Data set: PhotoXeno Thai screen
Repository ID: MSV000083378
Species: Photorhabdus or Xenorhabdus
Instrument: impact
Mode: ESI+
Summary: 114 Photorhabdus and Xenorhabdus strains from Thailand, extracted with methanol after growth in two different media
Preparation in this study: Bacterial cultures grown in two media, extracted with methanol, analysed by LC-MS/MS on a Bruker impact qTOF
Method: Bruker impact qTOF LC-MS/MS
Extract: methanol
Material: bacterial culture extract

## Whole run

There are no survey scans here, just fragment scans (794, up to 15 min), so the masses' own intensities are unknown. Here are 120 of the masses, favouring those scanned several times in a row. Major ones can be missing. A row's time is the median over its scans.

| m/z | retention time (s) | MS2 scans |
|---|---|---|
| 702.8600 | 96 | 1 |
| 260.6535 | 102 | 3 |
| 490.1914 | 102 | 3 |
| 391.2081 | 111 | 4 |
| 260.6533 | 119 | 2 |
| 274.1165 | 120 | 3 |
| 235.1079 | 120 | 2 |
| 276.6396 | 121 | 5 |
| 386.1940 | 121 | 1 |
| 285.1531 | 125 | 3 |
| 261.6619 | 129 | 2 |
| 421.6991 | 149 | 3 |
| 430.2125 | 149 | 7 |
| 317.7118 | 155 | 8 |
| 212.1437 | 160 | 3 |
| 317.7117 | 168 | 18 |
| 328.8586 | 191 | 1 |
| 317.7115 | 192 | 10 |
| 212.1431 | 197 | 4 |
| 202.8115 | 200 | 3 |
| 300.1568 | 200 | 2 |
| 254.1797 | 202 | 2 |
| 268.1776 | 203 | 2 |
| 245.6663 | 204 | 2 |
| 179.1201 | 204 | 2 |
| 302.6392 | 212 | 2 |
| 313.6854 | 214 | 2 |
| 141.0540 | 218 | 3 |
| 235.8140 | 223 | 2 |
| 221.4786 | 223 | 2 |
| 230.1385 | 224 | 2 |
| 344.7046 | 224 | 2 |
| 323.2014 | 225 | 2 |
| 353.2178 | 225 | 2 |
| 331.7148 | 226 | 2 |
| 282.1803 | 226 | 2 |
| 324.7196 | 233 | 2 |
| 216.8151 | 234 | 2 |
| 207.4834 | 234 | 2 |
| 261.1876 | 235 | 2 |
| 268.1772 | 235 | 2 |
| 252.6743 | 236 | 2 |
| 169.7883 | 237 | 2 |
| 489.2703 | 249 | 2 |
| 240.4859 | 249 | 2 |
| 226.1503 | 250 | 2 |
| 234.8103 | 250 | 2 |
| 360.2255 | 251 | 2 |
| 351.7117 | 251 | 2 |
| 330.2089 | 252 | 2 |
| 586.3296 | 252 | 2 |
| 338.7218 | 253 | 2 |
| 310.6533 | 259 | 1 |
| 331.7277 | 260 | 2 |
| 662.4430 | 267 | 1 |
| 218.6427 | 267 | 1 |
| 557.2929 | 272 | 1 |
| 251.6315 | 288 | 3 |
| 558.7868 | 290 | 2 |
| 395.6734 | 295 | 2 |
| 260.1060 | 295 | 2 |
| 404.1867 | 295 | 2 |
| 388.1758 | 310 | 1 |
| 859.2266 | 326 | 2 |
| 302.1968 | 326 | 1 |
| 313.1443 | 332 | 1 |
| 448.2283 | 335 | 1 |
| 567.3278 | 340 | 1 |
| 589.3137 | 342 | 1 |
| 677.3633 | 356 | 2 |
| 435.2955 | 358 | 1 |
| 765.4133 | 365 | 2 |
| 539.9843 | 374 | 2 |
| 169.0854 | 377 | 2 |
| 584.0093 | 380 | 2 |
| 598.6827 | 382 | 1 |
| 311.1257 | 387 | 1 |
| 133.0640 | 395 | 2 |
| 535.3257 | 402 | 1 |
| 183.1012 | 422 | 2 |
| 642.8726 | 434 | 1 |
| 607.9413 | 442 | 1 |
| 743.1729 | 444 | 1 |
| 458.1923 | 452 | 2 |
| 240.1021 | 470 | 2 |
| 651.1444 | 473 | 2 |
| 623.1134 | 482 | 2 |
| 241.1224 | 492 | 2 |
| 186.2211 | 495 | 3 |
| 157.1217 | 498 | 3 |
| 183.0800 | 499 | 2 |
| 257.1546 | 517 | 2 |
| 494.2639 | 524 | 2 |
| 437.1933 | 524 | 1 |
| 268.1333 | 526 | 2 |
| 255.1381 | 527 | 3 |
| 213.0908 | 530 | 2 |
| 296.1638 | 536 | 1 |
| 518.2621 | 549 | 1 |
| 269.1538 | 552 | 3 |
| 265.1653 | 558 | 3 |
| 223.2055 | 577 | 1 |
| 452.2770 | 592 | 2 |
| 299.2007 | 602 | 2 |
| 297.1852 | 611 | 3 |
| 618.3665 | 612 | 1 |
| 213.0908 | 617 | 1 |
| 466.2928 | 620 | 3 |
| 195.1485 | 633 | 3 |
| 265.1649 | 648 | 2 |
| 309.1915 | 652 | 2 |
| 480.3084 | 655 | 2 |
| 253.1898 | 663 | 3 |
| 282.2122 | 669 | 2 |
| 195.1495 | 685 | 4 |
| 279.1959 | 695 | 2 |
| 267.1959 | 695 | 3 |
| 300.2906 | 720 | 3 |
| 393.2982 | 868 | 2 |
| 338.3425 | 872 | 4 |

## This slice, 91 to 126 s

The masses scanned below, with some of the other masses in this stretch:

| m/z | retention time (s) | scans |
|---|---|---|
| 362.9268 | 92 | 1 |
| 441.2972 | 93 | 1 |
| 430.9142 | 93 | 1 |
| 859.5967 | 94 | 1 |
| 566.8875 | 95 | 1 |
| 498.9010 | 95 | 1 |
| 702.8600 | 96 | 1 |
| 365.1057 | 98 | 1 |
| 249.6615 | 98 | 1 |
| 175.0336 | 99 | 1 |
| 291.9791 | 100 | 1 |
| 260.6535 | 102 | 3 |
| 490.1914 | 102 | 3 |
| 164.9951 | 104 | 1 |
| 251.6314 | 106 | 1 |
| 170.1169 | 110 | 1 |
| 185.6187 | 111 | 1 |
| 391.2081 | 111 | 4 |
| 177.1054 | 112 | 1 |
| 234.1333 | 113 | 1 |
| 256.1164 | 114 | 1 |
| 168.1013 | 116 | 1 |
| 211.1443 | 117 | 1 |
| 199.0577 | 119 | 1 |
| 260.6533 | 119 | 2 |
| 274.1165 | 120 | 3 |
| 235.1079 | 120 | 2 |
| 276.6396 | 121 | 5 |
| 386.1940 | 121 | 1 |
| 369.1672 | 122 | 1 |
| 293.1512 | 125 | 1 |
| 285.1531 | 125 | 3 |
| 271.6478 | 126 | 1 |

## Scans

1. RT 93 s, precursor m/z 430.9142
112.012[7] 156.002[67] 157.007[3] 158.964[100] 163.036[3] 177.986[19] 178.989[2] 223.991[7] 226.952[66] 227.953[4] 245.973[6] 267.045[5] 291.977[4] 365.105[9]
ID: Reads as salt cluster ion. A better scan would help confirm this. Estimated probability 0.70.

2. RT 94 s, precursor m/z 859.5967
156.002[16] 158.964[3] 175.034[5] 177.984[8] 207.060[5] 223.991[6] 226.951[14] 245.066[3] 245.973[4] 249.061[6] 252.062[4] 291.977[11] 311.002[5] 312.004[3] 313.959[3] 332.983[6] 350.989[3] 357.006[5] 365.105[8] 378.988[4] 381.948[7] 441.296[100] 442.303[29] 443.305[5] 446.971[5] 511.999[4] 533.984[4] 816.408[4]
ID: Ion formula C52H84NaO8+; adduct and structure open. A better scan would help confirm this. Estimated probability 0.91.
Peak formulas, by exact mass:
- 175.034: C8H8NaO3+
- 207.060: C9H12NaO4+
- 249.061: C9H13O8+

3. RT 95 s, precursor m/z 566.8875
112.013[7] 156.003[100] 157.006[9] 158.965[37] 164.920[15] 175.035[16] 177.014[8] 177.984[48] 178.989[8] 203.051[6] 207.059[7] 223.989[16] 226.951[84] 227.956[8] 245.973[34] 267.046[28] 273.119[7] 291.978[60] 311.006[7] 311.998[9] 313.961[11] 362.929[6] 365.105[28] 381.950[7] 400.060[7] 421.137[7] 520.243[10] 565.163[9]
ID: Reads as salt cluster ion. Estimated probability 0.80.

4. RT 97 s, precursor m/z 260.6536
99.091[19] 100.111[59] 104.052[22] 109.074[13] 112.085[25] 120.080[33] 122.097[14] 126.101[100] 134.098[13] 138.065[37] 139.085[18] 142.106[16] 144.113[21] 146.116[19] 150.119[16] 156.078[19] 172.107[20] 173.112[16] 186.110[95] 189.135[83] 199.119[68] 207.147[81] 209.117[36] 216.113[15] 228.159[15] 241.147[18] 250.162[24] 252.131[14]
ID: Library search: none. No formula scored well.

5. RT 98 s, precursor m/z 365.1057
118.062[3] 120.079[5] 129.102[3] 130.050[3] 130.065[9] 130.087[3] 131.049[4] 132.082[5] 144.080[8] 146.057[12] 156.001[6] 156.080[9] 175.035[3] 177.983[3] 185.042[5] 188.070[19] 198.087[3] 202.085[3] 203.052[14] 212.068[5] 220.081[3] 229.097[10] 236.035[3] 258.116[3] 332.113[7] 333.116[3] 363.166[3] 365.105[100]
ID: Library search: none. No formula scored well. Losses from the precursor: C6H10O5 to 203.052, C6H12O6 to 185.042.

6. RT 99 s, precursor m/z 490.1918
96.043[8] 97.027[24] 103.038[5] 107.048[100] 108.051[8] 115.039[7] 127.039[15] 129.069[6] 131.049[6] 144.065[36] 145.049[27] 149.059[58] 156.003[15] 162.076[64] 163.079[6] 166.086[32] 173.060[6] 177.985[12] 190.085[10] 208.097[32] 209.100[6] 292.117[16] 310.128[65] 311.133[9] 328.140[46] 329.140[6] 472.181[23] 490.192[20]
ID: Likely formula C21H31NO12 ([M+H]+, ion C21H32NO12+). Estimated probability 0.98.
Peak formulas, by exact mass:
- 96.043: C5H6NO+
- 97.027: C5H5O2+
- 103.038: C4H7O3+
- 107.048: C7H7O+
- 115.039: C5H7O3+
- 127.039: C6H7O3+
- 129.069: C10H9+
- 131.049: C9H7O+
- 144.065: C6H10NO3+
- 145.049: C6H9O4+
- 149.059: C9H9O2+
- 162.076: C6H12NO4+
- 166.086: C9H12NO2+
- 173.060: C11H9O2+
- 190.085: C11H12NO2+
- 208.097: C11H14NO3+
- 292.117: C15H18NO5+
- 310.128: C15H20NO6+
- 328.140: C15H22NO7+
- 472.181: C21H30NO11+
- 490.192: C21H32NO12+ (precursor)

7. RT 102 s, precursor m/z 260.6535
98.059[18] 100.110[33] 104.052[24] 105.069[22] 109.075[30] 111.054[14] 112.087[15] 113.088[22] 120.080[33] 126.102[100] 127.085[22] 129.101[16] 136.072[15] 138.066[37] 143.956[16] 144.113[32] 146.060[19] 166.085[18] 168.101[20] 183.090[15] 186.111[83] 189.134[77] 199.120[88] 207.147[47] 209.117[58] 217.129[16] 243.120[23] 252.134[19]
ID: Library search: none. No formula scored well.

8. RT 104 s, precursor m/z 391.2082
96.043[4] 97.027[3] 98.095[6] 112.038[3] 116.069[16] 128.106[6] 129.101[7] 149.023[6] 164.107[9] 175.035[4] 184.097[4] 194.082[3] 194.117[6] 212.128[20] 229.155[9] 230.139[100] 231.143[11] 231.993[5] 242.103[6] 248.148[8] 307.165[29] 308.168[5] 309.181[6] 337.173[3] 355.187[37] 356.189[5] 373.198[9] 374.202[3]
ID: Likely formula C17H30N2O8 ([M+H]+, ion C17H31N2O8+). Estimated probability 0.92. Class: Carboxylic acids and derivatives.
Ranked candidates for C17H30N2O8 [M+H]+:
- CC(C)CC(NCC(=O)C(O)C(O)C(O)CO)C(=O)N1CCCC1C(=O)O (in silico) 0.17
- CCC(C)C(NCC(=O)C(O)C(O)C(O)CO)C(=O)N1CCCC1C(=O)O (in silico) 0.03
- none of these 0.80
Peak formulas, by exact mass:
- 98.095: C6H12N+
- 116.069: C5H10NO2+
- 128.106: C7H14NO+
- 129.101: C6H13N2O+
- 149.023: C8H5O3+
- 164.107: C10H14NO+
- 184.097: C9H14NO3+
- 194.117: C11H16NO2+
- 212.128: C11H18NO3+
- 230.139: C11H20NO4+
- 248.148: C11H22NO5+
- 307.165: C16H23N2O4+
- 309.181: C16H25N2O4+
- 355.187: C17H27N2O6+
- 373.198: C17H29N2O7+

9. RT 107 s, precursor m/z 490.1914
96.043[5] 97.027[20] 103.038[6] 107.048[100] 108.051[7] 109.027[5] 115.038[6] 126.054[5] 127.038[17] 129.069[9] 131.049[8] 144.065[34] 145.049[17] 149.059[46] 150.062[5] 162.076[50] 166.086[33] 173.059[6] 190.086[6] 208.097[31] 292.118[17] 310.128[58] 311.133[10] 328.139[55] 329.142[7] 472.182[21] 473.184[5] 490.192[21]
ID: Likely formula C21H31NO12 ([M+H]+, ion C21H32NO12+). Estimated probability 0.98.
Peak formulas, by exact mass:
- 96.043: C5H6NO+
- 97.027: C5H5O2+
- 103.038: C4H7O3+
- 107.048: C7H7O+
- 109.027: C6H5O2+
- 115.038: C5H7O3+
- 126.054: C6H8NO2+
- 127.038: C6H7O3+
- 129.069: C10H9+
- 131.049: C9H7O+
- 144.065: C6H10NO3+
- 145.049: C6H9O4+
- 149.059: C9H9O2+
- 162.076: C6H12NO4+
- 166.086: C9H12NO2+
- 173.059: C11H9O2+
- 190.086: C11H12NO2+
- 208.097: C11H14NO3+
- 292.118: C15H18NO5+
- 310.128: C15H20NO6+
- 328.139: C15H22NO7+
- 472.182: C21H30NO11+
- 490.192: C21H32NO12+ (precursor)

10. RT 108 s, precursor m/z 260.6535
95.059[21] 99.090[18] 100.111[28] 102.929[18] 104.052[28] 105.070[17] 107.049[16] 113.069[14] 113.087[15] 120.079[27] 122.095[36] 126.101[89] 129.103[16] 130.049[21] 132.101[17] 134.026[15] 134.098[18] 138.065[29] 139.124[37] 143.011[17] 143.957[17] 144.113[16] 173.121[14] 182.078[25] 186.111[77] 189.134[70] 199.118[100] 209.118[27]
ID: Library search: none. No formula scored well.

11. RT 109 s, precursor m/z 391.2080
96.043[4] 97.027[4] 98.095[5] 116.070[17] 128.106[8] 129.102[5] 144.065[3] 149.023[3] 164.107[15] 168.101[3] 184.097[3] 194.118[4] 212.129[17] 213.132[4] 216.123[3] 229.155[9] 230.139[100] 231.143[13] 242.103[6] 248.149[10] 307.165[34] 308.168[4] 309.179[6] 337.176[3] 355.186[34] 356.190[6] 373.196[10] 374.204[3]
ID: Likely formula C17H30N2O8 ([M+H]+, ion C17H31N2O8+). Estimated probability 0.93. Class: Carboxylic acids and derivatives.
Ranked candidates for C17H30N2O8 [M+H]+:
- CC(C)CC(NCC(=O)C(O)C(O)C(O)CO)C(=O)N1CCCC1C(=O)O (in silico) 0.17
- CCC(C)C(NCC(=O)C(O)C(O)C(O)CO)C(=O)N1CCCC1C(=O)O (in silico) 0.03
- none of these 0.80
Peak formulas, by exact mass:
- 98.095: C6H12N+
- 116.070: C5H10NO2+
- 128.106: C7H14NO+
- 129.102: C6H13N2O+
- 164.107: C10H14NO+
- 212.129: C11H18NO3+
- 229.155: C11H21N2O3+
- 230.139: C11H20NO4+
- 242.103: C11H16NO5+
- 248.149: C11H22NO5+
- 307.165: C16H23N2O4+
- 309.179: C16H25N2O4+
- 355.186: C17H27N2O6+
- 373.196: C17H29N2O7+

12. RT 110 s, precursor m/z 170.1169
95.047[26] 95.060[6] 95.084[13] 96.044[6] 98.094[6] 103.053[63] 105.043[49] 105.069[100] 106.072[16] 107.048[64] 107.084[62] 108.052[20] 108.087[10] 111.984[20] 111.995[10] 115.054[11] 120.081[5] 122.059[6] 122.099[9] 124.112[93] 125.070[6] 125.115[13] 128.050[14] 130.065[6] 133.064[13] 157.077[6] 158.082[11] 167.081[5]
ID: Likely formula C9H15NO2 ([M+H]+, ion C9H16NO2+). Estimated probability 0.82.
Peak formulas, by exact mass:
- 95.047: C6H7O+
- 95.084: C7H11+
- 96.044: C5H6NO+
- 98.094: C6H12N+
- 103.053: C8H7+
- 105.069: C8H9+
- 107.048: C7H7O+
- 107.084: C8H11+
- 120.081: C8H10N+
- 122.059: C7H8NO+
- 124.112: C8H14N+

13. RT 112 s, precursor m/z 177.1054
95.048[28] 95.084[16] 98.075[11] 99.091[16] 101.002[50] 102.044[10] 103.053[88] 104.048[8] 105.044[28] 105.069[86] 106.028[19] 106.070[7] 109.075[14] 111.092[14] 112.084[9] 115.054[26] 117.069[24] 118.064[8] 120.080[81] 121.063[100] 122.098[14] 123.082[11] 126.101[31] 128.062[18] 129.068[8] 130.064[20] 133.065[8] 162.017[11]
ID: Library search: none. No formula scored well. By mass alone: 123.082 C8H11O+, 99.091 C5H11N2+.

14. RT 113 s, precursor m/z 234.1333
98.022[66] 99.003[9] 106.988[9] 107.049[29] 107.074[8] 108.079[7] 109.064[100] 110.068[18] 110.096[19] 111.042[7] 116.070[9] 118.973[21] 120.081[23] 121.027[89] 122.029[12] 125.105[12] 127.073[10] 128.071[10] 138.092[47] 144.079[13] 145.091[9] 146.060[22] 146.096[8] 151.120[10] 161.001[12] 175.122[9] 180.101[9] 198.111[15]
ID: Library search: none. No formula scored well. Losses from the precursor: 2 H2O to 198.111. By mass alone: 116.070 C5H10NO2+.

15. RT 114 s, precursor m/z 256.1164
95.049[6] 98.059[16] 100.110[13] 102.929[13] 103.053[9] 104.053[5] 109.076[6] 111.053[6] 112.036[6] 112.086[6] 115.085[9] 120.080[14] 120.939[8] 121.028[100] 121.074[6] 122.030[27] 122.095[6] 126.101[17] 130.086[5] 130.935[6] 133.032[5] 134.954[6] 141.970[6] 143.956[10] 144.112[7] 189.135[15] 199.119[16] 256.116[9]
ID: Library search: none. No formula scored well. By mass alone: 115.085 C5H11N2O+, 100.110 C6H14N+.

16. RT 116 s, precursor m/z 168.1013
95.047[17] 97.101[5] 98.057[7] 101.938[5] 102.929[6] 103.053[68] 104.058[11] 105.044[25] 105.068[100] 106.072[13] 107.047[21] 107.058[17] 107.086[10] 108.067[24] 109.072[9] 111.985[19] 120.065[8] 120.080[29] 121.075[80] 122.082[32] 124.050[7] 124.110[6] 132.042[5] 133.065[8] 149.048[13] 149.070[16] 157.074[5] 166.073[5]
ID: Likely formula C9H13NO2 ([M+H]+, ion C9H14NO2+). Much of the strong signal is not assigned to this ion.

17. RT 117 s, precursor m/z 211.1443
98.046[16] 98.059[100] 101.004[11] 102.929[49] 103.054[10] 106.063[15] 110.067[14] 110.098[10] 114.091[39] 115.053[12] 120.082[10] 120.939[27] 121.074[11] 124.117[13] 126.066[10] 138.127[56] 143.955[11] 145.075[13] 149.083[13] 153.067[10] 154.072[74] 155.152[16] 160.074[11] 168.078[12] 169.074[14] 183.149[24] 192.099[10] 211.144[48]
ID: Tentatively Cyclo(proline-leucine), CC(C)CC1NC(=O)C2CCCN2C1=O or a related isomer (C11H18N2O2, [M+H]+). Estimated probability 0.58.
Peak formulas, by exact mass:
- 98.059: C5H8NO+
- 103.054: C8H7+
- 106.063: C7H8N+
- 114.091: C6H12NO+
- 115.053: C9H7+
- 120.082: C8H10N+
- 121.074: C7H9N2+
- 138.127: C9H16N+
- 145.075: C9H9N2+
- 155.152: C9H19N2+
- 183.149: C10H19N2O+
- 211.144: C11H19N2O2+ (precursor)

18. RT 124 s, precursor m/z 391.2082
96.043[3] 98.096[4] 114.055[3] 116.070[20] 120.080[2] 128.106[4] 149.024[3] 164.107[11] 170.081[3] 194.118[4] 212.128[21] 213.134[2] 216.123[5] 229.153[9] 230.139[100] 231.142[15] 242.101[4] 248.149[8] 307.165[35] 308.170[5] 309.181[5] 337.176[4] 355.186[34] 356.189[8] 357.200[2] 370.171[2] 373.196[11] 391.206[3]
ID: Likely formula C17H30N2O8 ([M+H]+, ion C17H31N2O8+). Estimated probability 0.93. Class: Carboxylic acids and derivatives.
Ranked candidates for C17H30N2O8 [M+H]+:
- CC(C)CC(NCC(=O)C(O)C(O)C(O)CO)C(=O)N1CCCC1C(=O)O (in silico) 0.17
- CCC(C)C(NCC(=O)C(O)C(O)C(O)CO)C(=O)N1CCCC1C(=O)O (in silico) 0.03
- none of these 0.80
Peak formulas, by exact mass:
- 98.096: C6H12N+
- 116.070: C5H10NO2+
- 128.106: C7H14NO+
- 164.107: C10H14NO+
- 212.128: C11H18NO3+
- 216.123: C10H18NO4+
- 229.153: C11H21N2O3+
- 230.139: C11H20NO4+
- 242.101: C11H16NO5+
- 248.149: C11H22NO5+
- 307.165: C16H23N2O4+
- 309.181: C16H25N2O4+
- 337.176: C17H25N2O5+
- 355.186: C17H27N2O6+
- 373.196: C17H29N2O7+
- 391.206: C17H31N2O8+ (precursor)

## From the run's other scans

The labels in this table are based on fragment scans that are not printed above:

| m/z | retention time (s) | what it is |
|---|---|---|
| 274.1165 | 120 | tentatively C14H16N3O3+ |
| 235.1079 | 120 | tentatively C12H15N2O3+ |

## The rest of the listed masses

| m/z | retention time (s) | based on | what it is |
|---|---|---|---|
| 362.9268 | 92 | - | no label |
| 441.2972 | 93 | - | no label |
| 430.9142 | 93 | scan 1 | probably a salt cluster ion |
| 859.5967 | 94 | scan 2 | probably C52H84NaO8+ |
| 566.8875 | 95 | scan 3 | probably a salt cluster ion |
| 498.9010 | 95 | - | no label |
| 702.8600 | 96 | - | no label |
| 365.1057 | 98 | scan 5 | no label |
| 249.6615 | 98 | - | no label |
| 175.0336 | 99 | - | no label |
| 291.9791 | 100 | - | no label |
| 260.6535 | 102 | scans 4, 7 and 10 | no label |
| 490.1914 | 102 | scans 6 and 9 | probably C21H31NO12 [M+H]+ |
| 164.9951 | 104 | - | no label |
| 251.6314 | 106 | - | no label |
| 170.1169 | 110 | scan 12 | probably C9H15NO2 [M+H]+ |
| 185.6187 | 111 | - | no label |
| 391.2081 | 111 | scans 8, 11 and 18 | probably C17H30N2O8 [M+H]+ |
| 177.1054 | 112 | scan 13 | no label |
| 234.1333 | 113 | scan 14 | no label |
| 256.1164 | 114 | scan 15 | no label |
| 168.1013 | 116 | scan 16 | probably C9H13NO2 [M+H]+ (the spectrum may be mixed) |
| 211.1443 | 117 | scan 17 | tentatively Cyclo(proline-leucine) or an isomer, C11H18N2O2 [M+H]+ |
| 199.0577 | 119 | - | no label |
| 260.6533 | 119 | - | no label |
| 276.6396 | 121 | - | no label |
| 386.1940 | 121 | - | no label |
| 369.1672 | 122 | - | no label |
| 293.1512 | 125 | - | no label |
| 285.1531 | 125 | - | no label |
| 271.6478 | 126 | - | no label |